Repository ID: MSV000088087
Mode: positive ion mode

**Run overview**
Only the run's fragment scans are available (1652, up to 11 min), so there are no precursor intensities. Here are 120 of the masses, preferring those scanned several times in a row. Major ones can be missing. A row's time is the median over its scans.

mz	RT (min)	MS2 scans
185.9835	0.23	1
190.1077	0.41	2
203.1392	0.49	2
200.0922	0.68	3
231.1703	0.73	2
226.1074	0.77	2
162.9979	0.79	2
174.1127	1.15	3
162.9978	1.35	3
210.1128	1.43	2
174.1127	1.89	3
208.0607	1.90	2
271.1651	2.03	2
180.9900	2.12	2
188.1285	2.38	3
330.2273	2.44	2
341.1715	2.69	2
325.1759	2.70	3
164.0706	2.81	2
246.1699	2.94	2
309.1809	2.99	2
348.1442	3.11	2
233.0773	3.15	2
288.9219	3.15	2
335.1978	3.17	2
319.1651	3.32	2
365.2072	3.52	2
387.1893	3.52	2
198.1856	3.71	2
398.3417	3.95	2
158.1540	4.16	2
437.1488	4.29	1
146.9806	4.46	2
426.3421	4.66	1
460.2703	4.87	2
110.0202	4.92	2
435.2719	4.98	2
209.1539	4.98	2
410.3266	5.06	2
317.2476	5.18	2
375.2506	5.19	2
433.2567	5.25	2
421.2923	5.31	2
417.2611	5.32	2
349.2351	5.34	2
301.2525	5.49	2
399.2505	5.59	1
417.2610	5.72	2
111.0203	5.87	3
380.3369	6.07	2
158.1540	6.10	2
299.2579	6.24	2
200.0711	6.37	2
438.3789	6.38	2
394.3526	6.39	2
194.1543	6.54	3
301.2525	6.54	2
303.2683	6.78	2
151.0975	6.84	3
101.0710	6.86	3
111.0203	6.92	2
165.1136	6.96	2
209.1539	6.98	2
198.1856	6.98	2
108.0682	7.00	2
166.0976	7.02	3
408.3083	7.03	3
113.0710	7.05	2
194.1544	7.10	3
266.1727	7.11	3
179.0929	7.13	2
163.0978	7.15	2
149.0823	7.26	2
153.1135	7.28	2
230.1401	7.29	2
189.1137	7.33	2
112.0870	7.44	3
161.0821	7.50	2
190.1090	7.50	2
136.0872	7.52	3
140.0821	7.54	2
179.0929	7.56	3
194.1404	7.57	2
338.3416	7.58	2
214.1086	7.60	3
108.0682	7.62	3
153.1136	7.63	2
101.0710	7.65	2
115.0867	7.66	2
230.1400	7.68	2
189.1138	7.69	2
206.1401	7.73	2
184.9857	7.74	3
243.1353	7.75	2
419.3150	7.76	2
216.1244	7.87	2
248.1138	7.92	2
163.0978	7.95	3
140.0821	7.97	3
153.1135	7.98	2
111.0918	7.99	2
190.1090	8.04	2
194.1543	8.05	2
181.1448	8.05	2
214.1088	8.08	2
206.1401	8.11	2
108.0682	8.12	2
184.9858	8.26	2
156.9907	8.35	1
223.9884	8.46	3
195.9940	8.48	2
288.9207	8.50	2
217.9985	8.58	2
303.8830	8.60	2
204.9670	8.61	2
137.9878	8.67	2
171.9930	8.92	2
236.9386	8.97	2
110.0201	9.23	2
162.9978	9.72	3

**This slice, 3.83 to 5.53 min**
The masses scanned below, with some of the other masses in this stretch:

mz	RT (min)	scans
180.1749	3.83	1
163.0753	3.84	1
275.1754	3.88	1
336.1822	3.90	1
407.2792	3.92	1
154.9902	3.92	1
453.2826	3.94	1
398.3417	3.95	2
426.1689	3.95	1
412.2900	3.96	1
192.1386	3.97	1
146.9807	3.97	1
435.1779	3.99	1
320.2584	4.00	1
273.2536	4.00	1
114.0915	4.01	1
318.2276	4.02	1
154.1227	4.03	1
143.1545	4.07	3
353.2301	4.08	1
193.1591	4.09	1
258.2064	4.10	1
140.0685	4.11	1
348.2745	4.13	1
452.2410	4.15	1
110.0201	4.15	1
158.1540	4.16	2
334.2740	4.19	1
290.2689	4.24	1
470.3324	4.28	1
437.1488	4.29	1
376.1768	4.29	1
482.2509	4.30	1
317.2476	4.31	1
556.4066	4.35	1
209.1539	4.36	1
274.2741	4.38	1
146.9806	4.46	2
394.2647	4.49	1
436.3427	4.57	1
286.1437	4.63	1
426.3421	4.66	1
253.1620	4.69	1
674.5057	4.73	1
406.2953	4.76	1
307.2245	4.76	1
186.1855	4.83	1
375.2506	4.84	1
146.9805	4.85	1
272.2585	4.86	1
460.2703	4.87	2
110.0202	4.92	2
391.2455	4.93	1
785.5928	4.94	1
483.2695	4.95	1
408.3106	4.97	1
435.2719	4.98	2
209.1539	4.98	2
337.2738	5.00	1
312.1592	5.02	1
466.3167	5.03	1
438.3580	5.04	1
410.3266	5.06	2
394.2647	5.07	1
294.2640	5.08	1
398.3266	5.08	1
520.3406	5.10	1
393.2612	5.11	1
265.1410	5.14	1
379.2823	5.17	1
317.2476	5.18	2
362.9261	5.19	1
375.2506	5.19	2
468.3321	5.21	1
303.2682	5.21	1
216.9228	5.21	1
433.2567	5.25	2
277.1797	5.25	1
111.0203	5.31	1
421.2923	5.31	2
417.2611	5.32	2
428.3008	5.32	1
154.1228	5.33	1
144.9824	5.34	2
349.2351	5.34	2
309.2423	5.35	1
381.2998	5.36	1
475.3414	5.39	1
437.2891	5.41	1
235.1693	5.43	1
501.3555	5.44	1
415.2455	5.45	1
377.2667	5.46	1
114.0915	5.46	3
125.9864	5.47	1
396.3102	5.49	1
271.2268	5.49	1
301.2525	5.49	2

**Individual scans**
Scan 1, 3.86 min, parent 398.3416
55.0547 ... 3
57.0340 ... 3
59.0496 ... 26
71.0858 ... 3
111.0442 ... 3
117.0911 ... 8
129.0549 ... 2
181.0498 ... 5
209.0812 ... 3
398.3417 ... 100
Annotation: Tentative composition C27H44NO+. This scan alone may not settle the call. (p = 0.69).
Fragment ions:
- 55.0547 = C4H7+
- 57.0340 = C3H5O+
- 59.0496 = C3H7O+
- 71.0858 = C5H11+
- 398.3417 = C27H44NO+ (precursor)

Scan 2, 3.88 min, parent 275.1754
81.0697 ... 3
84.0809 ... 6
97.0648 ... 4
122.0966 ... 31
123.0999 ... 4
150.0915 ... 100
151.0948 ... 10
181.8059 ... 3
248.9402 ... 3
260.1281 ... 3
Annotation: The ion is C16H23N2O2+. This scan alone may not settle the call. (p = 0.92).
Fragment ions:
- 84.0809 = C5H10N+
- 97.0648 = C6H9O+
- 122.0966 = C8H12N+
- 150.0915 = C9H12NO+

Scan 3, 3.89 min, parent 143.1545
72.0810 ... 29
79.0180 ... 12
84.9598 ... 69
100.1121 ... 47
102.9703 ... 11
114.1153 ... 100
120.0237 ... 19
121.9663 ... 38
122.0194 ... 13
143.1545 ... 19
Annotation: Likely formula C8H18N2 ([M+H]+, ion C8H19N2+). (p = 0.74).
Fragment ions:
- 72.0810 = C4H10N+
- 100.1121 = C6H14N+
- 143.1545 = C8H19N2+ (precursor)

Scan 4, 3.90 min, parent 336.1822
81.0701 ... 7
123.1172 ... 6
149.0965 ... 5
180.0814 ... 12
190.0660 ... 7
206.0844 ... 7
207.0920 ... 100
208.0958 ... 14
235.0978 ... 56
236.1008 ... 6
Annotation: Likely N-[[4-[2-(2H-tetrazol-5-yl)phenyl]phenyl]methyl]pentanamide, CCCCC(=O)NCc1ccc(-c2ccccc2-c2nn[nH]n2)cc1 (C19H21N5O, [M+H]+). (p = 0.72).
Ranked candidates for C19H21N5O [M+H]+:
- N-[[4-[2-(2H-tetrazol-5-yl)phenyl]phenyl]methyl]pentanamide, CCCCC(=O)NCc1ccc(-c2ccccc2-c2nn[nH]n2)cc1: 72%
- not listed: 28%
Fragment ions:
- 81.0701 = C6H9+
- 123.1172 = C9H15+
- 149.0965 = C10H13O+
- 180.0814 = C13H10N+
- 190.0660 = C14H8N+
- 207.0920 = C14H11N2+
- 235.0978 = C14H11N4+ (piece *Cc1ccc(-c2ccccc2-c2nn[nH]n2)cc1)

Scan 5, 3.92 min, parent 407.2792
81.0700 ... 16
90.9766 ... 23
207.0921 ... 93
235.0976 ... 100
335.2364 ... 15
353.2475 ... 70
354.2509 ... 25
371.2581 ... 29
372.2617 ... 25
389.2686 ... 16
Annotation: Likely formula C24H38O5 ([M+H]+, ion C24H39O5+). (p = 0.78).
Fragment ions:
- 81.0700 = C6H9+
- 235.0976 = C13H15O4+
- 335.2364 = C24H31O+
- 353.2475 = C24H33O2+
- 371.2581 = C24H35O3+
- 389.2686 = C24H37O4+

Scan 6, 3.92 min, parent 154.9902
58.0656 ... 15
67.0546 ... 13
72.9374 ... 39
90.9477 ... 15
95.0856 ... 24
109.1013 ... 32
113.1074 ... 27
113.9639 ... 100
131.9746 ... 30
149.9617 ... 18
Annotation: Likely iron adduct ion: FeC4H7N2O+. (p = 0.96)

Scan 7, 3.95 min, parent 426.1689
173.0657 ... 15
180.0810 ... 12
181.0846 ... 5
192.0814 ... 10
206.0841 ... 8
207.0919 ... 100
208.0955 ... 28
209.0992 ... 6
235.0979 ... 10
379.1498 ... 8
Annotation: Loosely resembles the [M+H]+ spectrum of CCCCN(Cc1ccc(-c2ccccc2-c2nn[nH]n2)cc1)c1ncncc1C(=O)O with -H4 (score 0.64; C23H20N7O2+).

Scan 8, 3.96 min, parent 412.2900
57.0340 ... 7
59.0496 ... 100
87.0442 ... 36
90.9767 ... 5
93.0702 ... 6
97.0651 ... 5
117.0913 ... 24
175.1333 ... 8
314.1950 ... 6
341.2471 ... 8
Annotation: Tentative composition C19H42NO8+. (p = 0.66).
Ranked candidates for C19H38O8 [M+NH4]+:
- CC(COC(C)COC(C)COC(C)COC(C)COC(C)CO)OC=O (in silico): 10%
- CC(O)COC(C)COC(C)COC(C)COC(C)COC(C)COC=O (in silico): 6%
- not listed: 84%
Fragment ions:
- 57.0340 = C3H5O+
- 59.0496 = C3H7O+
- 87.0442 = C4H7O2+
- 93.0702 = C7H9+
- 97.0651 = C6H9O+
- 117.0913 = C6H13O2+
- 175.1333 = C9H19O3+

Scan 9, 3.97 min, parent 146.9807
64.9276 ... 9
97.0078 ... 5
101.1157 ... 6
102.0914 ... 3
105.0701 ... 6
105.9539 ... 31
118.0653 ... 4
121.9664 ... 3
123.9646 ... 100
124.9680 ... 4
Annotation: Reads as inorganic or metal-containing ion. (p = 0.80)

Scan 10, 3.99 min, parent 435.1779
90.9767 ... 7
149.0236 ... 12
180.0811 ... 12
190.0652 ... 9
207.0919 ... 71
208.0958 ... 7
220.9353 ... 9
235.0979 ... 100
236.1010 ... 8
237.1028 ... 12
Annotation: Tentative composition C22H23N6O4+. (p = 0.51).
Ranked candidates for C22H22N6O4 [M+H]+:
- CC(C)(O)c1nc(CO)n(Cc2ccc(-c3ccccc3-c3nn[nH]n3)cc2)c1C(=O)O: 11%
- not listed: 89%
Fragment ions:
- 149.0236 = C8H5O3+
- 180.0811 = C13H10N+
- 190.0652 = C14H8N+
- 207.0919 = C14H11N2+
- 235.0979 = C14H11N4+

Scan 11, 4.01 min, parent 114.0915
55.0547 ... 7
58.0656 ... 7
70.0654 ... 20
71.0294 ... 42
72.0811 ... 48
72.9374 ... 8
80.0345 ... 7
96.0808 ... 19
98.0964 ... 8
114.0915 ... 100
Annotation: Likely formula C6H11NO ([M+H]+, ion C6H12NO+). (p = 0.86).
Ranked candidates for C6H11NO [M+H]+:
- 3-iminohexan-2-one, CCCC(=N)C(C)=O: 8%
- 2-Acetylpyrrolidine, CC(=O)C1CCCN1: 5%
- 5-iminohexan-2-one, CC(=N)CCC(C)=O: 3%
- not listed: 84%
Fragment ions:
- 55.0547 = C4H7+
- 58.0656 = C3H8N+
- 70.0654 = C4H8N+
- 72.0811 = C4H10N+
- 96.0808 = C6H10N+
- 114.0915 = C6H12NO+ (precursor)

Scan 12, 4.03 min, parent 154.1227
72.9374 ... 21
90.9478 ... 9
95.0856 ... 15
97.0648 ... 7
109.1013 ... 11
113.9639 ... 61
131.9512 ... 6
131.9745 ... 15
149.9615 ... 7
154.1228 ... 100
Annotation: Tentative composition C9H16NO+.

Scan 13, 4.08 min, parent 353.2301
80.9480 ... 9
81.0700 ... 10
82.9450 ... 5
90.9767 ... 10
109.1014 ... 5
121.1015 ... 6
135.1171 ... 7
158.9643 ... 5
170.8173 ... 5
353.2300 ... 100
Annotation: Tentative composition C18H34NaO5+. This scan alone may not settle the call.

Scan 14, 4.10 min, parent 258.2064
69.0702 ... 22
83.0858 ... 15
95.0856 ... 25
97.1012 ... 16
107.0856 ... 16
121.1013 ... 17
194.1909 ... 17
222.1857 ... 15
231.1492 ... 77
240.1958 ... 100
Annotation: Likely formula C14H27NO3 ([M+H]+, ion C14H28NO3+). (p = 0.84).
Ranked candidates for C14H27NO3 [M+H]+:
- 14-amino-14-oxotetradecanoic acid, NC(=O)CCCCCCCCCCCCC(=O)O (in silico): 7%
- CC(N)C(=O)CCCCCCCCCCC(=O)O (in silico): 4%
- not listed: 89%
Fragment ions:
- 69.0702 = C5H9+
- 83.0858 = C6H11+
- 95.0856 = C7H11+
- 97.1012 = C7H13+
- 107.0856 = C8H11+
- 121.1013 = C9H13+
- 194.1909 = C13H24N+
- 222.1857 = C14H24NO+
- 240.1958 = C14H26NO2+

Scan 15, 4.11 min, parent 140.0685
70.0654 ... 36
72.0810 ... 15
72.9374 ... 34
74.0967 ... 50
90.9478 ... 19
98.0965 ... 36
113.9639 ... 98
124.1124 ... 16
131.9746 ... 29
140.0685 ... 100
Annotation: Small ions: 72.0810 C4H10N+, 70.0654 C4H8N+. Possible markers: 70.0654 (proline immonium).

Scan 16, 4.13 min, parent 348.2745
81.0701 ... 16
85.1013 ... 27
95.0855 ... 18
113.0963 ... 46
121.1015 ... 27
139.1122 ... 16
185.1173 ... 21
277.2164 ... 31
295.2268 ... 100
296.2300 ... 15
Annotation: Tentatively the lipid FA 18:1;O3 (C18H34O5, [M+NH4]+). (p = 0.56).
Fragment ions:
- 81.0701 = C6H9+
- 85.1013 = C6H13+
- 95.0855 = C7H11+
- 113.0963 = C7H13O+
- 121.1015 = C9H13+
- 139.1122 = C9H15O+
- 185.1173 = C10H17O3+
- 277.2164 = C18H29O2+
- 295.2268 = C18H31O3+

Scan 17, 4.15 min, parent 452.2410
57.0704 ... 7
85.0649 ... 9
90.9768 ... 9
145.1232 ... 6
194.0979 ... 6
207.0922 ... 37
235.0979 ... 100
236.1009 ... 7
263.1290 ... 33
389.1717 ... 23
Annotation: Small ions: 85.0649 C5H9O+, 57.0704 C4H9+.

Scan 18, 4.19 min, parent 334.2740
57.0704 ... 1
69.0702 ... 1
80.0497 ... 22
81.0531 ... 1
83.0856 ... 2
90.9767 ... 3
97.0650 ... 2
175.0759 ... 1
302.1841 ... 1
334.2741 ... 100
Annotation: [M]+ of C21H36NO2; a weak lead is 16-pyridin-1-ium-1-ylhexadecanoic acid, O=C(O)CCCCCCCCCCCCCCC[n+]1ccccc1 or something close to it. (p = 0.68).
Fragment ions:
- 57.0704 = C4H9+
- 69.0702 = C5H9+
- 80.0497 = C5H6N+
- 83.0856 = C6H11+
- 97.0650 = C6H9O+
- 175.0759 = C11H11O2+
- 334.2741 = C21H36NO2+ (precursor)

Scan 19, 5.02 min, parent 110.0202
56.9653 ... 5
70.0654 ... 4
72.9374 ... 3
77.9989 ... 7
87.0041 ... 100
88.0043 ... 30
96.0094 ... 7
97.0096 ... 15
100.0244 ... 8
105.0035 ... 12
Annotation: Reads as inorganic or metal-containing ion. (p = 0.91)

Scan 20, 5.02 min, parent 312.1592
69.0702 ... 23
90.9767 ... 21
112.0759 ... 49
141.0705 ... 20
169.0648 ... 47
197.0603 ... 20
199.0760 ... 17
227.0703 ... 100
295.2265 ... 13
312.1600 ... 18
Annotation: [M+H]+ of C19H21NO3; best candidate, uncertain: Piperettine, O=C(C=CC=CC=Cc1ccc2c(c1)OCO2)N1CCCCC1. (p = 0.56). Class: Benzodioxoles.
Ranked candidates for C19H21NO3 [M+H]+:
- Piperettine, O=C(C=CC=CC=Cc1ccc2c(c1)OCO2)N1CCCCC1: 56%
- not listed: 44%
Fragment ions:
- 69.0702 = C5H9+
- 112.0759 = C6H10NO+
- 141.0705 = C11H9+
- 169.0648 = C12H9O+
- 197.0603 = C13H9O2+
- 199.0760 = C13H11O2+
- 227.0703 = C14H11O3+
- 312.1600 = C19H22NO3+ (precursor)

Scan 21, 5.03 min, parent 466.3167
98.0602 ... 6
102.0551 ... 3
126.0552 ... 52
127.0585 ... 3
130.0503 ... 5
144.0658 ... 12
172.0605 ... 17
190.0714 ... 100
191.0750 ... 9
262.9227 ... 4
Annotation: Tentative formulas, best first: C26H44NO6+ 0.70. Assuming C26H44NO6+: assigned ions: 190.0714 C7H12NO5+, 172.0605 C7H10NO4+, 144.0658 C6H10NO3+, 130.0503 C5H8NO3+, 126.0552 C6H8NO2+, 98.0602 C5H8NO+.

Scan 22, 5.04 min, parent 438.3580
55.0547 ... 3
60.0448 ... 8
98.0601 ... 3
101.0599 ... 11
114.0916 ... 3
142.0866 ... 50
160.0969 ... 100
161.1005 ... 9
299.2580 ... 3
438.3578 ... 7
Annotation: Likely formula C26H47NO4 ([M+H]+, ion C26H48NO4+). (p = 0.72).
Fragment ions:
- 60.0448 = C2H6NO+
- 101.0599 = C5H9O2+
- 142.0866 = C7H12NO2+
- 160.0969 = C7H14NO3+
- 438.3578 = C26H48NO4+ (precursor)

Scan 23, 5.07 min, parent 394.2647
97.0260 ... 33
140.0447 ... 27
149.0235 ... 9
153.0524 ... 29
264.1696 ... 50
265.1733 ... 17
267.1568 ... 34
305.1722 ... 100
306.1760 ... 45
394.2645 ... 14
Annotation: Unassigned.

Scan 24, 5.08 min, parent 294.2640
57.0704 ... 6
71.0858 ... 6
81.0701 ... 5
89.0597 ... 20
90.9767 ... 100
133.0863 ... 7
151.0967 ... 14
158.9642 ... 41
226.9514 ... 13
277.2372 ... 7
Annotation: Likely formula C15H32O4 ([M+NH4]+, ion C15H36NO4+). Some main peaks are unassigned, so the spectrum may be mixed.

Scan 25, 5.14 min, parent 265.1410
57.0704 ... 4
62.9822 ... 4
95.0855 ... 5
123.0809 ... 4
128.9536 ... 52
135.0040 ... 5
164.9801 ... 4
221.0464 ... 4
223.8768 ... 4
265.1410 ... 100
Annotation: Tentative composition C13H22NaO4+. Another ion of the same compound would help confirm this.

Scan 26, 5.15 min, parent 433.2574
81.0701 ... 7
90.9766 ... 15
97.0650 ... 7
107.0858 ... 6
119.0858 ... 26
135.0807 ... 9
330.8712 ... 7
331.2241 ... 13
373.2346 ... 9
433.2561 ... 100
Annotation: Tentative composition C23H38NaO6+. This scan alone may not settle the call. (p = 0.71).
Fragment ions:
- 81.0701 = C6H9+
- 97.0650 = C6H9O+
- 107.0858 = C8H11+
- 119.0858 = C9H11+
- 135.0807 = C9H11O+
- 331.2241 = C19H32NaO3+
- 373.2346 = C21H34NaO4+
- 433.2561 = C23H38NaO6+ (precursor)

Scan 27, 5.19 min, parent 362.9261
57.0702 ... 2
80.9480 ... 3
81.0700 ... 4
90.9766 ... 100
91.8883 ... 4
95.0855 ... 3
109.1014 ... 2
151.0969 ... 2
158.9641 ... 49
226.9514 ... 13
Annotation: Reads as salt cluster ion. (p = 0.94)

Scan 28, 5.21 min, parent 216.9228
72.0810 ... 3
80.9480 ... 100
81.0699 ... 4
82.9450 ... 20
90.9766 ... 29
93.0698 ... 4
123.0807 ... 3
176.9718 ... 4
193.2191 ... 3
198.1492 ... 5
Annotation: Likely salt cluster ion: C2O2ClF3Na3+. (p = 0.97)

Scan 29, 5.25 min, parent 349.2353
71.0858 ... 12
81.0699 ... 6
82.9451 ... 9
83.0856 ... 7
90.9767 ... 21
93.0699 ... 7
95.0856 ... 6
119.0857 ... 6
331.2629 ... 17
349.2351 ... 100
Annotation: Likely formula C19H34O4 ([M+Na]+, ion C19H34NaO4+). Another ion of the same compound would help confirm this. (p = 0.80).
Fragment ions:
- 71.0858 = C5H11+
- 81.0699 = C6H9+
- 83.0856 = C6H11+
- 93.0699 = C7H9+
- 95.0856 = C7H11+
- 119.0857 = C9H11+
- 349.2351 = C19H34NaO4+ (precursor)

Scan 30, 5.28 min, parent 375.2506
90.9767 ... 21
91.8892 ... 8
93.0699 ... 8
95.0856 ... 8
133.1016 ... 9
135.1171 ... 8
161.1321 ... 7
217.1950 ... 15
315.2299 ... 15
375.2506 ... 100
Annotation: Likely formula C21H36O4 ([M+Na]+, ion C21H36NaO4+). This scan alone may not settle the call. (p = 0.87).
Fragment ions:
- 93.0699 = C7H9+
- 95.0856 = C7H11+
- 133.1016 = C10H13+
- 135.1171 = C10H15+
- 161.1321 = C12H17+
- 217.1950 = C16H25+
- 315.2299 = C19H32NaO2+
- 375.2506 = C21H36NaO4+ (precursor)

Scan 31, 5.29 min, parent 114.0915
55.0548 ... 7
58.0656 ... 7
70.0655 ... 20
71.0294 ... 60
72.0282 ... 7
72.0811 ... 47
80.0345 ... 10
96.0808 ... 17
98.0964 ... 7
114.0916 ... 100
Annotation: Likely formula C6H11NO ([M+H]+, ion C6H12NO+). (p = 0.73).
Fragment ions:
- 55.0548 = C4H7+
- 58.0656 = C3H8N+
- 70.0655 = C4H8N+
- 72.0811 = C4H10N+
- 96.0808 = C6H10N+
- 114.0916 = C6H12NO+ (precursor)

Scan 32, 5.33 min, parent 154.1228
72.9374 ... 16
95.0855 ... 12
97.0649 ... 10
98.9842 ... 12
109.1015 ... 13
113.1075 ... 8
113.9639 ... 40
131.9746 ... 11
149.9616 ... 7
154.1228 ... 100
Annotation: Tentative composition C9H16NO+.

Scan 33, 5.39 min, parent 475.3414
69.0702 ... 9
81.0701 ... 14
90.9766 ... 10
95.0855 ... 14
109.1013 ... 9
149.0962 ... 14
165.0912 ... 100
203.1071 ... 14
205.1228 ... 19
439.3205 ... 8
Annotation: Likely formula C29H46O5 ([M+H]+, ion C29H47O5+). (p = 0.73). Class: Prenol lipids.
Fragment ions:
- 69.0702 = C5H9+
- 81.0701 = C6H9+
- 95.0855 = C7H11+
- 109.1013 = C8H13+
- 149.0962 = C10H13O+
- 165.0912 = C10H13O2+
- 203.1071 = C13H15O2+
- 205.1228 = C13H17O2+
- 439.3205 = C29H43O3+

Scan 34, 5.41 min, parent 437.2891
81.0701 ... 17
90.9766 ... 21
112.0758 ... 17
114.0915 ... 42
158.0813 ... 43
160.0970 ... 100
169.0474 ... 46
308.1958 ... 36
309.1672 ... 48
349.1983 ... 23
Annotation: Small ions: 160.0970 C7H14NO3+, 158.0813 C7H12NO3+, 114.0915 C6H12NO+, 112.0758 C6H10NO+, 81.0701 C6H9+.

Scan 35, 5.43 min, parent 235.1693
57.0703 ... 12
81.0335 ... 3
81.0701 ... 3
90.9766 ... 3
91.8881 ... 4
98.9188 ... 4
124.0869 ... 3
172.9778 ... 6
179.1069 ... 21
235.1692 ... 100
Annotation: Likely 3,5-Ditert-butyl-4-hydroxybenzaldehyde, CC(C)(C)c1cc(C=O)cc(C(C)(C)C)c1O (C15H22O2, [M+H]+). (p = 0.81).
Ranked candidates for C15H22O2 [M+H]+:
- 3,5-Ditert-butyl-4-hydroxybenzaldehyde, CC(C)(C)c1cc(C=O)cc(C(C)(C)C)c1O: 81%
- 3,5-Di-tert-butylsalicylaldehyde, CC(C)(C)c1cc(C=O)c(O)c(C(C)(C)C)c1: 8%
- not listed: 11%
Fragment ions:
- 57.0703 = C4H9+ (piece *C(C)(C)C)
- 81.0335 = C5H5O+
- 81.0701 = C6H9+
- 179.1069 = C11H15O2+ (piece *c1cc(C=O)cc(C(C)(C)C)c1O)
- 235.1692 = C15H23O2+ (precursor)

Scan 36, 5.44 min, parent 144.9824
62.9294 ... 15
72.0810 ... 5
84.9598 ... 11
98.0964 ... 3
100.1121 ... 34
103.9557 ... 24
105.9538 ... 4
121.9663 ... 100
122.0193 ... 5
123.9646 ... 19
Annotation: Reads as inorganic or metal-containing ion. (p = 0.80)

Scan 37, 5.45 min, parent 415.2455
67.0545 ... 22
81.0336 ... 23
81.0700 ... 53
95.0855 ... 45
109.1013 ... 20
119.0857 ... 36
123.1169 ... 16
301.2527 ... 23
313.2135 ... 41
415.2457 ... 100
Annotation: Likely formula C23H36O5 ([M+Na]+, ion C23H36NaO5+). (p = 0.75).
Fragment ions:
- 67.0545 = C5H7+
- 81.0336 = C5H5O+
- 81.0700 = C6H9+
- 95.0855 = C7H11+
- 109.1013 = C8H13+
- 119.0857 = C9H11+
- 123.1169 = C9H15+
- 301.2527 = C21H33O+
- 313.2135 = C19H30NaO2+
- 415.2457 = C23H36NaO5+ (precursor)

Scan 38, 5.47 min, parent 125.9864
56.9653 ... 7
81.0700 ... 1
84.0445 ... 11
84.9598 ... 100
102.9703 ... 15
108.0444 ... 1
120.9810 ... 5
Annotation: Likely calcium adduct ion: CaC3H4NO2+. (p = 0.65)

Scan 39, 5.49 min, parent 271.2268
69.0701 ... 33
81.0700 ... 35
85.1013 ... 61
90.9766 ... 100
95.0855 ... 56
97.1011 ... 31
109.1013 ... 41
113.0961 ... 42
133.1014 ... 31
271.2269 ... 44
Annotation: Likely formula C16H30O3 ([M+H]+, ion C16H31O3+). (p = 0.92). Class: Fatty Acyls.
Fragment ions:
- 69.0701 = C5H9+
- 81.0700 = C6H9+
- 85.1013 = C6H13+
- 95.0855 = C7H11+
- 97.1011 = C7H13+
- 109.1013 = C8H13+
- 113.0961 = C7H13O+
- 133.1014 = C10H13+
- 271.2269 = C16H31O3+ (precursor)

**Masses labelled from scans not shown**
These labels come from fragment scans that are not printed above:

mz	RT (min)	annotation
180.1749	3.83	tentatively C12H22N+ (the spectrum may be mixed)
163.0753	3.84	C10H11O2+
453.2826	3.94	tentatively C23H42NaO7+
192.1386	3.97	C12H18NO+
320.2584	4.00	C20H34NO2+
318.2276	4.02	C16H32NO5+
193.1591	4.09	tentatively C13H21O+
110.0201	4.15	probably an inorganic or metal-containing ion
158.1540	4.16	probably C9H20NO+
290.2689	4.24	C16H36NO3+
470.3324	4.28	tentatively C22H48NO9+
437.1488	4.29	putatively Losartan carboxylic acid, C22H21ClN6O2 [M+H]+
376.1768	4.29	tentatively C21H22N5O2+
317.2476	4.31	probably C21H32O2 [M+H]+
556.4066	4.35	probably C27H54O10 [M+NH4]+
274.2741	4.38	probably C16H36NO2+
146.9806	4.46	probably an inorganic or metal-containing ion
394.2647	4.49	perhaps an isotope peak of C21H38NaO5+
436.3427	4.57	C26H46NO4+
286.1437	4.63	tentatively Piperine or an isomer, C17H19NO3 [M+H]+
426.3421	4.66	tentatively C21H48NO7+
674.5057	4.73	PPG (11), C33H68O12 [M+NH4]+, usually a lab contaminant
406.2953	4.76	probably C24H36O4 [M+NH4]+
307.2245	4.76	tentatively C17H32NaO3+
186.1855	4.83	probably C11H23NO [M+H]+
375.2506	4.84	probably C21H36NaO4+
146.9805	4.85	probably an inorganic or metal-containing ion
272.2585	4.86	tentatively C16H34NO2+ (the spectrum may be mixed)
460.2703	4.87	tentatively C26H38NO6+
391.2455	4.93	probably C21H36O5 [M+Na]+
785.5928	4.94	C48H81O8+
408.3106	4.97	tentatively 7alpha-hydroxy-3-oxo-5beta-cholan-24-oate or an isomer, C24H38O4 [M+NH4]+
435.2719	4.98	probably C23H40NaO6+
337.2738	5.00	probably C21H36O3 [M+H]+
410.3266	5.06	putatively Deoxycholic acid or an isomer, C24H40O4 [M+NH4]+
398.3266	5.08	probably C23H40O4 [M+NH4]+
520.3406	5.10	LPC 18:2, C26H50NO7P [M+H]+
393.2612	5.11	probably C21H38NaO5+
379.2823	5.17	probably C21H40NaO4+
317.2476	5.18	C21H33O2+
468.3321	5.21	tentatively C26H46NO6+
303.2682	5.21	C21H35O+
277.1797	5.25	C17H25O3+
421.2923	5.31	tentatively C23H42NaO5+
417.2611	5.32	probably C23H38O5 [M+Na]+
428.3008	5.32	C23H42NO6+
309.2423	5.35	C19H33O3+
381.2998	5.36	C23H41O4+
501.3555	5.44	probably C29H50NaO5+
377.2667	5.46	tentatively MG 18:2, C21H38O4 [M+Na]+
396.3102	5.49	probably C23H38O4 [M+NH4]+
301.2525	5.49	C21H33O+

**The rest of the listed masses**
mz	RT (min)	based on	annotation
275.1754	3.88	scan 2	probably C16H23N2O2+
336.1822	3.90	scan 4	likely N-[[4-[2-(2H-tetrazol-5-yl)phenyl]phenyl]methyl]pentanamide, C19H21N5O [M+H]+
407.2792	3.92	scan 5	probably C24H38O5 [M+H]+
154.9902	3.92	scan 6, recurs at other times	probably an iron adduct ion (perhaps background, or a peak's tail)
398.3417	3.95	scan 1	tentatively C27H44NO+
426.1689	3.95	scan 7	no label
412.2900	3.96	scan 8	tentatively C19H42NO8+
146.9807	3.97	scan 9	probably an inorganic or metal-containing ion
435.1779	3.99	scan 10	tentatively C22H23N6O4+
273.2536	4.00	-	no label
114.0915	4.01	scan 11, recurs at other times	probably C6H11NO [M+H]+ (perhaps background, or a peak's tail)
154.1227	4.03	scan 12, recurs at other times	tentatively C9H16NO+ (perhaps background, or a peak's tail)
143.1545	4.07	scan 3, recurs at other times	probably C8H18N2 [M+H]+ (perhaps background, or a peak's tail)
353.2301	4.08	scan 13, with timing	probably [M+Na]+ of the molecule that gives 348.2745 (tentatively FA 18:1;O3)
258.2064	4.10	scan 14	probably C14H27NO3 [M+H]+
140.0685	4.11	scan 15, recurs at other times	no label (perhaps background, or a peak's tail)
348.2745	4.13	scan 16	tentatively FA 18:1;O3, C18H34O5 [M+NH4]+
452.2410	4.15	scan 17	no label
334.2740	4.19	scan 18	tentatively 16-pyridin-1-ium-1-ylhexadecanoic acid or an isomer, C21H36NO2 [M]+
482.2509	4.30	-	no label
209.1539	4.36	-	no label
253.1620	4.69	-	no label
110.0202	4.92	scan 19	probably an inorganic or metal-containing ion
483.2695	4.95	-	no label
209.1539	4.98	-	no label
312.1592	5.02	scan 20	tentatively Piperettine, C19H21NO3 [M+H]+
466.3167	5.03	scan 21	no label
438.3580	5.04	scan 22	probably C26H47NO4 [M+H]+
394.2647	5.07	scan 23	no label
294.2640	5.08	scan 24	probably C15H32O4 [M+NH4]+ (the spectrum may be mixed)
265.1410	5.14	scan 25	tentatively C13H22NaO4+
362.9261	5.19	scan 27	probably a salt cluster ion
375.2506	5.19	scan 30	probably C21H36O4 [M+Na]+
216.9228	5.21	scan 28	probably a salt cluster ion
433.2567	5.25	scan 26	tentatively C23H38NaO6+
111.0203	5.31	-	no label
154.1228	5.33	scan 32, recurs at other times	tentatively C9H16NO+ (perhaps background, or a peak's tail)
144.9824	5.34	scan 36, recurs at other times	probably an inorganic or metal-containing ion (perhaps background, or a peak's tail)
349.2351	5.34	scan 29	probably C19H34O4 [M+Na]+
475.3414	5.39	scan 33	probably C29H46O5 [M+H]+
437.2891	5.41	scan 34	no label
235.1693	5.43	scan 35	likely 3,5-Ditert-butyl-4-hydroxybenzaldehyde, C15H22O2 [M+H]+, usually a lab contaminant
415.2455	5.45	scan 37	probably C23H36O5 [M+Na]+
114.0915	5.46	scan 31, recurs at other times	probably C6H11NO [M+H]+ (perhaps background, or a peak's tail)
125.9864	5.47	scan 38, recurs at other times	probably a calcium adduct ion (perhaps background, or a peak's tail)
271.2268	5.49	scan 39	probably C16H30O3 [M+H]+

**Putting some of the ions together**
- At 4.13 min, 2 masses probably come from one molecule, tentatively FA 18:1;O3 (C18H34O5): 348.2745 [M+NH4]+ and 353.2301 [M+Na]+.